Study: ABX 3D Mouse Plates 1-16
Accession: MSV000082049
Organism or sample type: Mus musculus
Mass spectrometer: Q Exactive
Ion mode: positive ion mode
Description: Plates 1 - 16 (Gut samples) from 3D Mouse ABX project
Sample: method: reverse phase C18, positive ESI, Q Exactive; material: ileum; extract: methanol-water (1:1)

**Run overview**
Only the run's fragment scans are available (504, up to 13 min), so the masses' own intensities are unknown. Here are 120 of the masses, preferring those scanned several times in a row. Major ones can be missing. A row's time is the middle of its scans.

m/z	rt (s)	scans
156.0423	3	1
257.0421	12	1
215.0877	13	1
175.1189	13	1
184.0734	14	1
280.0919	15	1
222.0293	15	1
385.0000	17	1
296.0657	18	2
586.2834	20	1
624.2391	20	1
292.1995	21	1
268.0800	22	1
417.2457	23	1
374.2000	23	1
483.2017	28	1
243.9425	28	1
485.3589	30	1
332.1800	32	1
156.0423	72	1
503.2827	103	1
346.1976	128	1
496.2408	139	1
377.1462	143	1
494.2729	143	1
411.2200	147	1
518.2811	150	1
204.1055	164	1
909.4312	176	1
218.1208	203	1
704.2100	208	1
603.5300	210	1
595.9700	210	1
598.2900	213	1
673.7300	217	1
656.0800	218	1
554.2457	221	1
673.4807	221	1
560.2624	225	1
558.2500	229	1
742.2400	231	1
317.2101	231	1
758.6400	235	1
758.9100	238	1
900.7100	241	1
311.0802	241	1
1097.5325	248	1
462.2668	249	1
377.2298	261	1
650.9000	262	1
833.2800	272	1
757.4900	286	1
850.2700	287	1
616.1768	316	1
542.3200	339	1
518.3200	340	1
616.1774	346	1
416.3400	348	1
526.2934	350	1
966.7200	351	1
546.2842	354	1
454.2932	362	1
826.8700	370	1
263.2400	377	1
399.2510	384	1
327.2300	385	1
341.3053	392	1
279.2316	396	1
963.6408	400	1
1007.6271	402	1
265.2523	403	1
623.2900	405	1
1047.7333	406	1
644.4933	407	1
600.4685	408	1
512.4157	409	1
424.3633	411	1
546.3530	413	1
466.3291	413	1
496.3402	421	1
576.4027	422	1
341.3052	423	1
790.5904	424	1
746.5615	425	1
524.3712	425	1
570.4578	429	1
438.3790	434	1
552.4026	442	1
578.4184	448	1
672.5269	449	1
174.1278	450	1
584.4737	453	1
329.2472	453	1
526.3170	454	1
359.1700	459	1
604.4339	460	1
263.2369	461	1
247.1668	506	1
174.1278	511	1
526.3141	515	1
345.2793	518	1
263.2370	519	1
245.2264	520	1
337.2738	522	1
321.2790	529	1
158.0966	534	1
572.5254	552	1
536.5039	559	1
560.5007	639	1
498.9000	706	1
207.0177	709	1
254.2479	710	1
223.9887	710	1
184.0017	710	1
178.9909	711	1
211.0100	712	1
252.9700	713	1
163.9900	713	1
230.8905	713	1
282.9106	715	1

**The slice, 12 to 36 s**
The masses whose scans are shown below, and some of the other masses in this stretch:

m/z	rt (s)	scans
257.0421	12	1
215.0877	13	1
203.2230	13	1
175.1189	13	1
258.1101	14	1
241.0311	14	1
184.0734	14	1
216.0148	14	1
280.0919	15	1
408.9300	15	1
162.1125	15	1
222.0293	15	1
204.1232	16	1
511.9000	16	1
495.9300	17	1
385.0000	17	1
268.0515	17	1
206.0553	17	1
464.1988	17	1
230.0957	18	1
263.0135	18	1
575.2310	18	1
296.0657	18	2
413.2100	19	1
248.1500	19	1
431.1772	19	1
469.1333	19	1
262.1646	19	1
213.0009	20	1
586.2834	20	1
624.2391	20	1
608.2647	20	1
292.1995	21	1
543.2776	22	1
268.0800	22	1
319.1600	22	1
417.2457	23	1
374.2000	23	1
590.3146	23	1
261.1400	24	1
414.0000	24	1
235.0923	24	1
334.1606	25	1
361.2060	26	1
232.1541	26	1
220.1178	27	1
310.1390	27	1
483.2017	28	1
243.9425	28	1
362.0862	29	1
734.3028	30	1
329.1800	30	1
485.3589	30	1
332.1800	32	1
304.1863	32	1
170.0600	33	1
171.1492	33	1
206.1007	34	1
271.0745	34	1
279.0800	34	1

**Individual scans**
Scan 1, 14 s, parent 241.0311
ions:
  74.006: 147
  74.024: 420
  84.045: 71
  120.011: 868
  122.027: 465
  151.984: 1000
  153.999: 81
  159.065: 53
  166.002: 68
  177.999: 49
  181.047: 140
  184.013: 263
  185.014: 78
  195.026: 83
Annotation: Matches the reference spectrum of Cystine. Formula C6H12N2O4S2, ion [M+H]+, structure NC(CSSCC(N)C(=O)O)C(=O)O. Class: Organic acids and derivatives > Carboxylic acids and derivatives.
Peak formulas, by exact mass: 74.006 C2H4NS+; 74.024 C2H4NO2+; 120.011 C3H6NO2S+; 122.027 C3H8NO2S+; 151.984 C3H6NO2S2+ (loss of C3H7NO2); 153.999 C3H8NO2S2+ (loss of C3H5NO2); 177.999 C5H8NO2S2+ (loss of CH5NO2); 195.026 C5H11N2O2S2+ (loss of CH2O2)

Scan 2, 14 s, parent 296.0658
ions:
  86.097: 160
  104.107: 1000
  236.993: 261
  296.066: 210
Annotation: Likely Glycero-3-phosphocholine, C[N+](C)(C)CCOP(=O)([O-])OCC(O)CO (C8H20NO6P, [M+K]+). Likely class: Glycerophospholipids.
Peak formulas, by exact mass: 86.097 C5H12N+; 104.107 C5H14NO+ choline; 236.993 C5H11KO6P+ (piece *CCOP(=O)([O-])OCC(O)CO); 296.066 precursor
Chance of each structure for C8H20NO6P [M+K]+: Glycero-3-phosphocholine, C[N+](C)(C)CCOP(=O)([O-])OCC(O)CO, p=0.87; something else, p=0.13

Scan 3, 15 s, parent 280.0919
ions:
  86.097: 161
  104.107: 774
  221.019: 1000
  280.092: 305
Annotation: Elutes with scan 2, and the two masses fit one molecule, C8H20NO6P, as [M+K]+ there and [M+Na]+ here. [M+Na]+ of C8H20NO6P: Glycero-3-phosphocholine, C[N+](C)(C)CCOP(=O)([O-])OCC(O)CO. Likely class: Glycerophospholipids.
Peak formulas, by exact mass: 86.097 C5H12N+; 104.107 C5H14NO+ choline; 221.019 C5H11NaO6P+ (piece *CCOP(=O)([O-])OCC(O)CO); 280.092 precursor
Chance of each structure for C8H20NO6P [M+Na]+: Glycero-3-phosphocholine, C[N+](C)(C)CCOP(=O)([O-])OCC(O)CO, p=0.98; something else, p=0.02

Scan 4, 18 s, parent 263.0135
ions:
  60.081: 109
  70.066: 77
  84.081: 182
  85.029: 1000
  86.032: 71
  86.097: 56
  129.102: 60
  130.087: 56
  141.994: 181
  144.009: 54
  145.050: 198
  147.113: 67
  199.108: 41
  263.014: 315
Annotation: Appears at about the same time as scan 1, and together they fit one molecule, C6H12N2O4S2, as [M+H]+ there and [M+Na]+ here. Likely Cystine, NC(CSSCC(N)C(=O)O)C(=O)O (C6H12N2O4S2, [M+Na]+). Likely class: Carboxylic acids and derivatives. This ion alone may not settle the call.
Peak formulas, by exact mass: 60.081 C3H10N+; 70.066 C4H8N+; 84.081 C5H10N+; 85.029 C4H5O2+; 86.097 C5H12N+; 130.087 C6H12NO2+; 141.994 C3H5NNaO2S+; 144.009 C3H7NNaO2S+; 145.050 C6H9O4+; 263.014 precursor

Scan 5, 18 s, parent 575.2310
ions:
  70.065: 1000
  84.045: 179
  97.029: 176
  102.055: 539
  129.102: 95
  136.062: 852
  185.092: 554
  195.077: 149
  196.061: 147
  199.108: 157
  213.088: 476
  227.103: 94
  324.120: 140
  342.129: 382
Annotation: Formula candidates: C22H35N6O12+ 0.25. Small ions: 136.062 C5H6N5+, 129.102 C6H13N2O+, 102.055 C4H8NO2+, 97.029 C5H5O2+, 84.045 C4H6NO+, 70.065 C4H8N+. Possible markers: 136.062 (protonated adenine), 84.045 (glutamate or glutamine fragment), 70.065 (proline immonium).

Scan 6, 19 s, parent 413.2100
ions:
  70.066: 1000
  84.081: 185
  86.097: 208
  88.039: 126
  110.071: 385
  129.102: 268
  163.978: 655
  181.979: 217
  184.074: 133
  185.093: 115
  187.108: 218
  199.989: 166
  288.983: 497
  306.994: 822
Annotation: Small ions: 129.102 C6H13N2O+, 110.071 C5H8N3+, 88.039 C3H6NO2+, 86.097 C5H12N+, 84.081 C5H10N+, 70.066 C4H8N+. Possible markers: 110.071 (histidine immonium), 84.081 (lysine or pipecolate immonium), 70.066 (proline immonium).

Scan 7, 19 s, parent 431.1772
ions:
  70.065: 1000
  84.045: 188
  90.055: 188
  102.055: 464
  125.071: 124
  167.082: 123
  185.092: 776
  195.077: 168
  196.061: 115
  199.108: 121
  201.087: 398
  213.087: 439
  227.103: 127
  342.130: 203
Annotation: Ion C17H27N4O9+, likely [M+H]+ of C17H26N4O9; structure open. Likely class: Polypeptides.
Peak formulas, by exact mass: 70.065 C4H8N+; 84.045 C4H6NO+; 90.055 C3H8NO2+; 102.055 C4H8NO2+; 125.071 C6H9N2O+; 167.082 C8H11N2O2+; 185.092 C8H13N2O3+; 195.077 C9H11N2O3+; 196.061 C9H10NO4+; 199.108 C9H15N2O3+; 201.087 C8H13N2O4+; 213.087 C9H13N2O4+; 227.103 C10H15N2O4+; 342.130 C14H20N3O7+ (loss of C3H7NO2)
Chance of each structure for C17H26N4O9 [M+H]+: CC(NC(=O)C(CCC(=O)O)NC(=O)C(CC(=O)O)NC(=O)C1CCCN1)C(=O)O (in silico), p=0.07; Cortagen, CC(N)C(=O)NC(CCC(=O)O)C(=O)NC(CC(=O)O)C(=O)N1CCCC1C(=O)O, p=0.06; CC(NC(=O)C(CCC(=O)O)NC(=O)C1CCCN1C(=O)C(N)CC(=O)O)C(=O)O (in silico), p=0.05; something else, p=0.82

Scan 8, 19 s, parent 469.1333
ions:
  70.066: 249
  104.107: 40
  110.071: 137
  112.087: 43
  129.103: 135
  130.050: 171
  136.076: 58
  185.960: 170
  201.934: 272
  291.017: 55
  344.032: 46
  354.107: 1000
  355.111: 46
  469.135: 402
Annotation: Elutes with scan 7, and the two masses fit one molecule, C17H26N4O9, as [M+H]+ there and [M+K]+ here. That would make the ion C17H26KN4O9+.
Peak formulas, by exact mass: 70.066 C4H8N+; 104.107 C5H14NO+; 110.071 C5H8N3+; 112.087 C5H10N3+; 129.103 C6H13N2O+; 130.050 C5H8NO3+; 136.076 C8H10NO+; 291.017 C14H8KN2O3+; 354.107 C13H21KN3O6+; 469.135 precursor

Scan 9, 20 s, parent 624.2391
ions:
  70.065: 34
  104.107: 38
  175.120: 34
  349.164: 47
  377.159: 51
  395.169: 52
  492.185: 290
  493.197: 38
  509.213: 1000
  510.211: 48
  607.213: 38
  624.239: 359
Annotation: Ion C27H35N7NaO9+, likely [M+Na]+ of C27H35N7O9; structure open. Likely class: Polypeptides.

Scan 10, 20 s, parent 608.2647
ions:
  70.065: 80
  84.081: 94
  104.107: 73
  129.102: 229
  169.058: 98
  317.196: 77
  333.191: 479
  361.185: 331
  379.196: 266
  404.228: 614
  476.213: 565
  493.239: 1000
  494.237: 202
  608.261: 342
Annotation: Ion C24H39N7NaO10+, likely [M+Na]+ of C24H39N7O10; structure open.
Peak formulas, by exact mass: 70.065 C4H8N+; 84.081 C5H10N+; 104.107 C5H14NO+; 129.102 C6H13N2O+; 169.058 C5H10N2NaO3+; 608.261 precursor

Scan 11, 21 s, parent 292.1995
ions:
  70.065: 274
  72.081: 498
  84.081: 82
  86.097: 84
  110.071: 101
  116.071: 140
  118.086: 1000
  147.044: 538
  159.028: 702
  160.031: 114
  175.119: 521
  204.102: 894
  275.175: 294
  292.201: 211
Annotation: Small ions: 118.086 C5H12NO2+, 116.071 C5H10NO2+, 110.071 C5H8N3+, 86.097 C5H12N+, 84.081 C5H10N+, 72.081 C4H10N+, 70.065 C4H8N+. Possible markers: 70.065 (proline immonium).

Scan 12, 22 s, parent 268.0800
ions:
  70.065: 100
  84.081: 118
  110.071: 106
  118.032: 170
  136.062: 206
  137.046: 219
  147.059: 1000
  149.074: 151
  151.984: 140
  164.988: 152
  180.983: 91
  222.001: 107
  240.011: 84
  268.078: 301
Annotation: Small ions: 137.046 C5H5N4O+, 136.062 C5H6N5+, 110.071 C5H8N3+, 84.081 C5H10N+, 70.065 C4H8N+. Possible markers: 136.062 (protonated adenine).

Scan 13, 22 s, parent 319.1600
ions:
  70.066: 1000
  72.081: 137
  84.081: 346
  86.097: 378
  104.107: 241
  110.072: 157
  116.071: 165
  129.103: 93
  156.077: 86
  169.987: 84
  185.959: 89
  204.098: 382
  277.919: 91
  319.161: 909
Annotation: Ion C12H23N4O6+, likely [M+H]+ of C12H22N4O6; structure open. Likely class: Carboxylic acids and derivatives.
Peak formulas, by exact mass: 70.066 C4H8N+; 72.081 C4H10N+; 84.081 C5H10N+; 86.097 C5H12N+; 104.107 C5H14NO+; 110.072 C5H8N3+; 116.071 C5H10NO2+; 129.103 C6H13N2O+; 156.077 C6H10N3O2+; 204.098 C7H14N3O4+; 319.161 precursor
Chance of each structure for C12H22N4O6 [M+H]+: N=C(NCCCC(N)C(=O)O)NC(CCCC(=O)O)C(=O)O, p=0.06; Imidazolone A, NC(CCCN=C1NC(=O)C(CC(O)C(O)CO)N1)C(=O)O, p=0.04; something else, p=0.90

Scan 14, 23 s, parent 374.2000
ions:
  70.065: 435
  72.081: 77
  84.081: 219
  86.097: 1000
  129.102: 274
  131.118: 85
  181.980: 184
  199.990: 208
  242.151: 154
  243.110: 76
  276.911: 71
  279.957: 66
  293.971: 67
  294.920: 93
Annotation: Small ions: 131.118 C6H15N2O+, 129.102 C6H13N2O+, 86.097 C5H12N+, 84.081 C5H10N+, 72.081 C4H10N+, 70.065 C4H8N+. Possible markers: 86.097 (leucine or isoleucine immonium), 84.081 (lysine or pipecolate immonium), 70.065 (proline immonium).

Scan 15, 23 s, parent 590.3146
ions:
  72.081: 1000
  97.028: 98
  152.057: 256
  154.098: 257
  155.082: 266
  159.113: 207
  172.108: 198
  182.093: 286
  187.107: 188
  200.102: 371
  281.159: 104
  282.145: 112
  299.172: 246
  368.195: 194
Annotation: Ion C24H44N7O10+, likely [M+H]+ of C24H43N7O10; structure open.
Peak formulas, by exact mass: 72.081 C4H10N+; 97.028 C5H5O2+; 152.057 C5H6N5O+; 154.098 C7H12N3O+; 155.082 C7H11N2O2+; 159.113 C7H15N2O2+; 172.108 C7H14N3O2+; 182.093 C8H12N3O2+; 187.107 C8H15N2O3+; 200.102 C8H14N3O3+; 281.159 C12H25O7+; 282.145 C13H20N3O4+; 299.172 C13H23N4O4+; 368.195 C18H28N2O6+•
Chance of each structure for C24H43N7O10 [M+H]+: CC(NC(=O)C(N)CCC(N)=O)C(=O)NC(C(=O)NC(CO)C(=O)NC(C(=O)NC(CO)C(=O)O)C(C)C)C(C)C (in silico), p=0.15; something else, p=0.85

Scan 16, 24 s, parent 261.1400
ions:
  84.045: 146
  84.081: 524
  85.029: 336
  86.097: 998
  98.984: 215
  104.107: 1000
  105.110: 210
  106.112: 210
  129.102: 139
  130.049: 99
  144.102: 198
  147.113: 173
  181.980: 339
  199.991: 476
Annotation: Small ions: 144.102 C7H14NO2+, 104.107 C5H14NO+, 86.097 C5H12N+, 84.081 C5H10N+, 84.045 C4H6NO+. Possible markers: 104.107 (choline), 86.097 (leucine or isoleucine immonium), 84.081 (lysine or pipecolate immonium).

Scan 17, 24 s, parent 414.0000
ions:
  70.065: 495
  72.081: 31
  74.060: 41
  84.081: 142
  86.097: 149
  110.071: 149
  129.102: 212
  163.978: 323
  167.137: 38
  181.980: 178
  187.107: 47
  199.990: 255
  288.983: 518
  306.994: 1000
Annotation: Small ions: 129.102 C6H13N2O+, 110.071 C5H8N3+, 86.097 C5H12N+, 84.081 C5H10N+, 70.065 C4H8N+. Possible markers: 70.065 (proline immonium).

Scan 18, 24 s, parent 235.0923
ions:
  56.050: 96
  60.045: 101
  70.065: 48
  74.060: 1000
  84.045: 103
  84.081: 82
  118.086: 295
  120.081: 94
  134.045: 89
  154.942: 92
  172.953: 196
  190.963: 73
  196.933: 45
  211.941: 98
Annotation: Ion C8H15N2O6+, likely [M+H]+ of C8H14N2O6; structure open. Likely class: Carboxylic acids and derivatives.
Peak formulas, by exact mass: 56.050 C3H6N+; 60.045 C2H6NO+; 70.065 C4H8N+; 74.060 C3H8NO+; 84.045 C4H6NO+; 84.081 C5H10N+; 118.086 C5H12NO2+; 134.045 C4H8NO4+
Chance of each structure for C8H14N2O6 [M+H]+: Thr-Asp, CC(O)C(N)C(=O)NC(CC(=O)O)C(=O)O, p=0.34; something else, p=0.66

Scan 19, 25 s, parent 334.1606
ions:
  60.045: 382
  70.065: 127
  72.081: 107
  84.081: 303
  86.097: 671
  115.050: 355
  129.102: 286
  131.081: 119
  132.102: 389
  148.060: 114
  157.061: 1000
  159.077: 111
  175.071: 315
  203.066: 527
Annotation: Tentatively Ser-Asp-Leu, CC(C)CC(NC(=O)C(CC(=O)O)NC(=O)C(N)CO)C(=O)O or a related isomer (C13H23N3O7, [M+H]+). Likely class: Polypeptides.
Peak formulas, by exact mass: 60.045 C2H6NO+; 70.065 C4H8N+; 72.081 C4H10N+; 84.081 C5H10N+; 86.097 C5H12N+; 115.050 C4H7N2O2+; 129.102 C6H13N2O+; 131.081 C5H11N2O2+; 132.102 C6H14NO2+; 148.060 C5H10NO4+; 157.061 C6H9N2O3+; 159.077 C6H11N2O3+; 175.071 C6H11N2O4+; 203.066 C7H11N2O5+
Chance of each structure for C13H23N3O7 [M+H]+: Ser-Asp-Leu, CC(C)CC(NC(=O)C(CC(=O)O)NC(=O)C(N)CO)C(=O)O, p=0.23; Ser-Asp-Ile, CCC(C)C(NC(=O)C(CC(=O)O)NC(=O)C(N)CO)C(=O)O, p=0.08; something else, p=0.69

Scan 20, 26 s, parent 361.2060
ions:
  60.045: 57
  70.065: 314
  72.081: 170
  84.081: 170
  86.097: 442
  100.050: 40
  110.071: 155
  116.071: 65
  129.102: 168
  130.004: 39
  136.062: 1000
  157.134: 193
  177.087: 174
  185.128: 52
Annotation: Small ions: 157.134 C8H17N2O+, 136.062 C5H6N5+, 129.102 C6H13N2O+, 116.071 C5H10NO2+, 110.071 C5H8N3+, 86.097 C5H12N+, 84.081 C5H10N+, 72.081 C4H10N+, 70.065 C4H8N+, 60.045 C2H6NO+. Possible markers: 136.062 (protonated adenine), 110.071 (histidine immonium), 86.097 (leucine or isoleucine immonium).

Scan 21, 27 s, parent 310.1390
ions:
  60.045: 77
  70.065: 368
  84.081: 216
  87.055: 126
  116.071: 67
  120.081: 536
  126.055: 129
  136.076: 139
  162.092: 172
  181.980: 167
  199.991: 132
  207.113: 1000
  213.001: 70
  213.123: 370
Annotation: Tentatively Ser-Phe-Gly, NC(CO)C(=O)NC(Cc1ccccc1)C(=O)NCC(=O)O or a related isomer (C14H19N3O5, [M+H]+). Likely class: Polypeptides.
Peak formulas, by exact mass: 60.045 C2H6NO+; 70.065 C4H8N+; 84.081 C5H10N+; 87.055 C3H7N2O+; 116.071 C5H10NO2+; 120.081 C8H10N+; 126.055 C6H8NO2+; 136.076 C8H10NO+; 162.092 C10H12NO+; 207.113 C11H15N2O2+; 213.123 C10H17N2O3+ (loss of C4H3NO2)

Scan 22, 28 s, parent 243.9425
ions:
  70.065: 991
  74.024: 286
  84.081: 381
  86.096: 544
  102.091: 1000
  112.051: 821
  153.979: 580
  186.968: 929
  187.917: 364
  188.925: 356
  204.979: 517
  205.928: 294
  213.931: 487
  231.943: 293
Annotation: Losses from the precursor: CH2O to 213.931.

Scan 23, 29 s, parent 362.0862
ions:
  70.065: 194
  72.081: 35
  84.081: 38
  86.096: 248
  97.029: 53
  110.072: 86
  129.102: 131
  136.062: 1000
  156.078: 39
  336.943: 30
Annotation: Ion C11H17N5O7P+, likely [M+H]+ of C11H16N5O7P; structure open.
Peak formulas, by exact mass: 70.065 C4H8N+; 86.096 C5H12N+; 97.029 C5H5O2+; 110.072 C5H8N3+; 129.102 C6H13N2O+; 136.062 C5H6N5+
Chance of each structure for C11H16N5O7P [M+H]+: COP(=O)(O)OCC1OC(n2cnc3c(N)ncnc32)C(O)C1O, p=0.21; 2'-O-methyladenosine 5'-monophosphate, COC1C(O)C(COP(=O)(O)O)OC1n1cnc2c(N)ncnc21, p=0.04; something else, p=0.75

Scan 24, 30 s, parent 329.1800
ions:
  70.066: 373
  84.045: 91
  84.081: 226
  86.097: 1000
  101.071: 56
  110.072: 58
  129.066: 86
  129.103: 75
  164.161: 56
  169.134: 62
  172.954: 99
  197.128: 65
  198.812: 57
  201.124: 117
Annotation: Small ions: 169.134 C9H17N2O+, 129.103 C6H13N2O+, 129.066 C5H9N2O2+, 110.072 C5H8N3+, 101.071 C4H9N2O+, 86.097 C5H12N+, 84.081 C5H10N+, 84.045 C4H6NO+, 70.066 C4H8N+. Possible markers: 86.097 (leucine or isoleucine immonium), 84.081 (lysine or pipecolate immonium), 70.066 (proline immonium).

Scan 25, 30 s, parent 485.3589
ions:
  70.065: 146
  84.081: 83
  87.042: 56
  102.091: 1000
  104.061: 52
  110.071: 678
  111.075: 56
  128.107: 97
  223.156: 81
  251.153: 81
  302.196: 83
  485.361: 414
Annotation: Ion formula probably C26H49N2O6+. This scan alone may not settle the call.
Peak formulas, by exact mass: 70.065 C4H8N+; 84.081 C5H10N+; 102.091 C5H12NO+; 128.107 C7H14NO+; 302.196 C15H28NO5+; 485.361 precursor
Chance of each structure for C26H48N2O6 [M+H]+: CC1(C)CC(OC(=O)CCC(=O)OC2CC(C)(C)N(CCO)C(C)(C)C2)CC(C)(C)N1CCO, p=0.40; CCON1C(C)(C)CC(OC(=O)CCC(=O)OC2CC(C)(C)N(OCC)C(C)(C)C2)CC1(C)C, p=0.03; something else, p=0.57

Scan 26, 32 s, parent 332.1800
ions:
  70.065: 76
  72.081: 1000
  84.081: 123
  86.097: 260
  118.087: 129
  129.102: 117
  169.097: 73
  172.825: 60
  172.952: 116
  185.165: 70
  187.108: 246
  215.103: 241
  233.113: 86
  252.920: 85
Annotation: Tentatively Val-Asp-Val, CC(C)C(N)C(=O)NC(CC(=O)O)C(=O)NC(C(=O)O)C(C)C or a related isomer (C14H25N3O6, [M+H]+).
Peak formulas, by exact mass: 70.065 C4H8N+; 72.081 C4H10N+; 84.081 C5H10N+; 86.097 C5H12N+; 118.087 C5H12NO2+; 129.102 C6H13N2O+; 169.097 C8H13N2O2+; 185.165 C10H21N2O+; 187.108 C8H15N2O3+; 215.103 C9H15N2O4+; 233.113 C9H17N2O5+ (loss of C5H9NO)

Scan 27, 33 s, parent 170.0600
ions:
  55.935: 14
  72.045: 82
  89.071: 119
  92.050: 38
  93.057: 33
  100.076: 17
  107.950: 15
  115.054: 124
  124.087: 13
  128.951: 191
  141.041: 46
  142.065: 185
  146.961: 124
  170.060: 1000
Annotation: Tentatively Indoleacrylic acid, O=C(O)C=Cc1c[nH]c2ccccc12 (C11H9NO2, [M+H-H2O]+).

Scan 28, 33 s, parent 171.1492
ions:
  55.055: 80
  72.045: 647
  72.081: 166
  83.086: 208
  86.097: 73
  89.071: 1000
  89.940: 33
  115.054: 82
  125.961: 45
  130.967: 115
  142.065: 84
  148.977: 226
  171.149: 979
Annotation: Ion C9H19N2O+, likely [M+H]+ of C9H18N2O; structure open.
Peak formulas, by exact mass: 55.055 C4H7+; 72.045 C3H6NO+ (loss of C6H13N); 72.081 C4H10N+ (loss of C5H9NO); 83.086 C6H11+ (loss of C3H8N2O); 86.097 C5H12N+ (loss of C4H7NO); 89.071 C3H9N2O+ (loss of C6H10); 171.149 precursor
Chance of each structure for C9H18N2O [M+H]+: 3-Cyclohexyl-1,1-dimethylurea, CN(C)C(=O)NC1CCCCC1, p=0.27; something else, p=0.73

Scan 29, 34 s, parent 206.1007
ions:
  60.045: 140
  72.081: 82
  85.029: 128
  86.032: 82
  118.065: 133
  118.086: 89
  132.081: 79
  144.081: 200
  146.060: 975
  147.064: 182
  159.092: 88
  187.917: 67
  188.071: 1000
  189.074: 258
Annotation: Likely Tryptophan, NC(Cc1c[nH]c2ccccc12)C(=O)O (C11H12N2O2, [M+H]+). Likely class: Indoles and derivatives. What was isolated is the M+1 isotope of that ion.

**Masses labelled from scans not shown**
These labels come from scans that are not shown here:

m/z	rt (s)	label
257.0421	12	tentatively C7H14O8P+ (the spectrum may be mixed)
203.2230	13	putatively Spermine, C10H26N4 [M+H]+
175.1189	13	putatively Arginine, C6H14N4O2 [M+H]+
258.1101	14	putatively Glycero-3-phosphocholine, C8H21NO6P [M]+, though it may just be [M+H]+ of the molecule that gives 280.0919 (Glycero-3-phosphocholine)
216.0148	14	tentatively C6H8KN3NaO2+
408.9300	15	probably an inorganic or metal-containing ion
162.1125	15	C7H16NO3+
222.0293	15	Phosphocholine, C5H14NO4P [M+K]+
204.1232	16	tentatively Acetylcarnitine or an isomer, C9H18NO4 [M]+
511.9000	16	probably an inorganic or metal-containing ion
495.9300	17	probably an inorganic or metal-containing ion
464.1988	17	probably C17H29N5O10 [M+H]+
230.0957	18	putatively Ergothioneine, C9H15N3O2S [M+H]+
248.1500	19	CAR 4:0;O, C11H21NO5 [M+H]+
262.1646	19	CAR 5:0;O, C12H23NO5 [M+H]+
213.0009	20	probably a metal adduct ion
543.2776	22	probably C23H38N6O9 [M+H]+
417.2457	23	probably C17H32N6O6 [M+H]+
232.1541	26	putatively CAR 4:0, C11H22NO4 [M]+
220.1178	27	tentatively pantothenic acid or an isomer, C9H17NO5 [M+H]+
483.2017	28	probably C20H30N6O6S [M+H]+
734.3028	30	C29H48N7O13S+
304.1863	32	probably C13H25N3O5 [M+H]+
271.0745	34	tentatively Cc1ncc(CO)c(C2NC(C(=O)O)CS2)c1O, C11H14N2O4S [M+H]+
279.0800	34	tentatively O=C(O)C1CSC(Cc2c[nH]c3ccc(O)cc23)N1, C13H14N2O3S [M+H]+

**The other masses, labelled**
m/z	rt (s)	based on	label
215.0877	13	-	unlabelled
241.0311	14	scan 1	putatively Cystine, C6H12N2O4S2 [M+H]+
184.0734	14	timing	probably [M+H]+ of the molecule that gives 222.0293 (Phosphocholine)
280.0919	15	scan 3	Glycero-3-phosphocholine, C8H20NO6P [M+Na]+
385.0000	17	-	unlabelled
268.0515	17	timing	probably [M+K]+ of the molecule that gives 230.0957 (putatively Ergothioneine)
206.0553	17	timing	probably [M+Na]+ of the molecule that gives 222.0293 (Phosphocholine)
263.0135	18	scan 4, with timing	probably [M+Na]+ of the molecule that gives 241.0311 (putatively Cystine)
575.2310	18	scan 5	unlabelled
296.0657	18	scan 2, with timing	probably [M+K]+ of the molecule that gives 280.0919 (Glycero-3-phosphocholine)
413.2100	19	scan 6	unlabelled
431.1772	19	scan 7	probably C17H26N4O9 [M+H]+
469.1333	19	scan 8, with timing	probably [M+K]+ of the molecule that gives 431.1772 (C17H26N4O9)
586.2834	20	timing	probably [M+H]+ of the molecule that gives 608.2647 (C24H39N7O10)
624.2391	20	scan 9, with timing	probably C27H35N7O9 [M+Na]+, though it may just be [M+K]+ of the molecule that gives 608.2647 (C24H39N7O10)
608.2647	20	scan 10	probably C24H39N7O10 [M+Na]+
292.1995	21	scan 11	unlabelled
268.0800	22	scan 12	unlabelled
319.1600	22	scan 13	probably C12H22N4O6 [M+H]+
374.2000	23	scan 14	unlabelled
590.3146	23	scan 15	probably C24H43N7O10 [M+H]+
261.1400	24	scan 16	unlabelled
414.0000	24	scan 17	unlabelled
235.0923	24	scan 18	probably C8H14N2O6 [M+H]+
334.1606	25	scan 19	tentatively Ser-Asp-Leu or an isomer, C13H23N3O7 [M+H]+
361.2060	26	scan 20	unlabelled
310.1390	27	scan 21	tentatively Ser-Phe-Gly or an isomer, C14H19N3O5 [M+H]+
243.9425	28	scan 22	unlabelled
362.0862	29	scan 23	probably C11H16N5O7P [M+H]+
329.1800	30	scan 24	unlabelled
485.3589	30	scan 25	tentatively C26H49N2O6+
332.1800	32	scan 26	tentatively Val-Asp-Val or an isomer, C14H25N3O6 [M+H]+
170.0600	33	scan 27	tentatively Indoleacrylic acid, C11H9NO2 [M+H-H2O]+
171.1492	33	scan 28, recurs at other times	probably C9H18N2O [M+H]+ (perhaps background, or a peak's tail)
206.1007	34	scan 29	perhaps an isotope peak of C11H13N2O2+

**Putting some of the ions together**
- At 14 s, 2 masses probably come from one molecule, putatively Cystine (C6H12N2O4S2): 241.0311 [M+H]+ and 263.0135 [M+Na]+.
- At 15 s, 2 masses probably come from one molecule, Glycero-3-phosphocholine (C8H20NO6P): 280.0919 [M+Na]+ and 296.0657 [M+K]+.
- At 15 s, 3 masses probably come from one molecule, Phosphocholine (C5H14NO4P): 222.0293 [M+K]+, 184.0734 [M+H]+ and 206.0553 [M+Na]+.
- At 18 s, 2 masses probably come from one molecule, putatively Ergothioneine (C9H15N3O2S): 230.0957 [M+H]+ and 268.0515 [M+K]+.
- At 19 s, 2 masses probably come from one molecule, C17H26N4O9: 431.1772 [M+H]+ and 469.1333 [M+K]+.
- At 20 s, 2 masses probably come from one molecule, C24H39N7O10: 608.2647 [M+Na]+ and 586.2834 [M+H]+.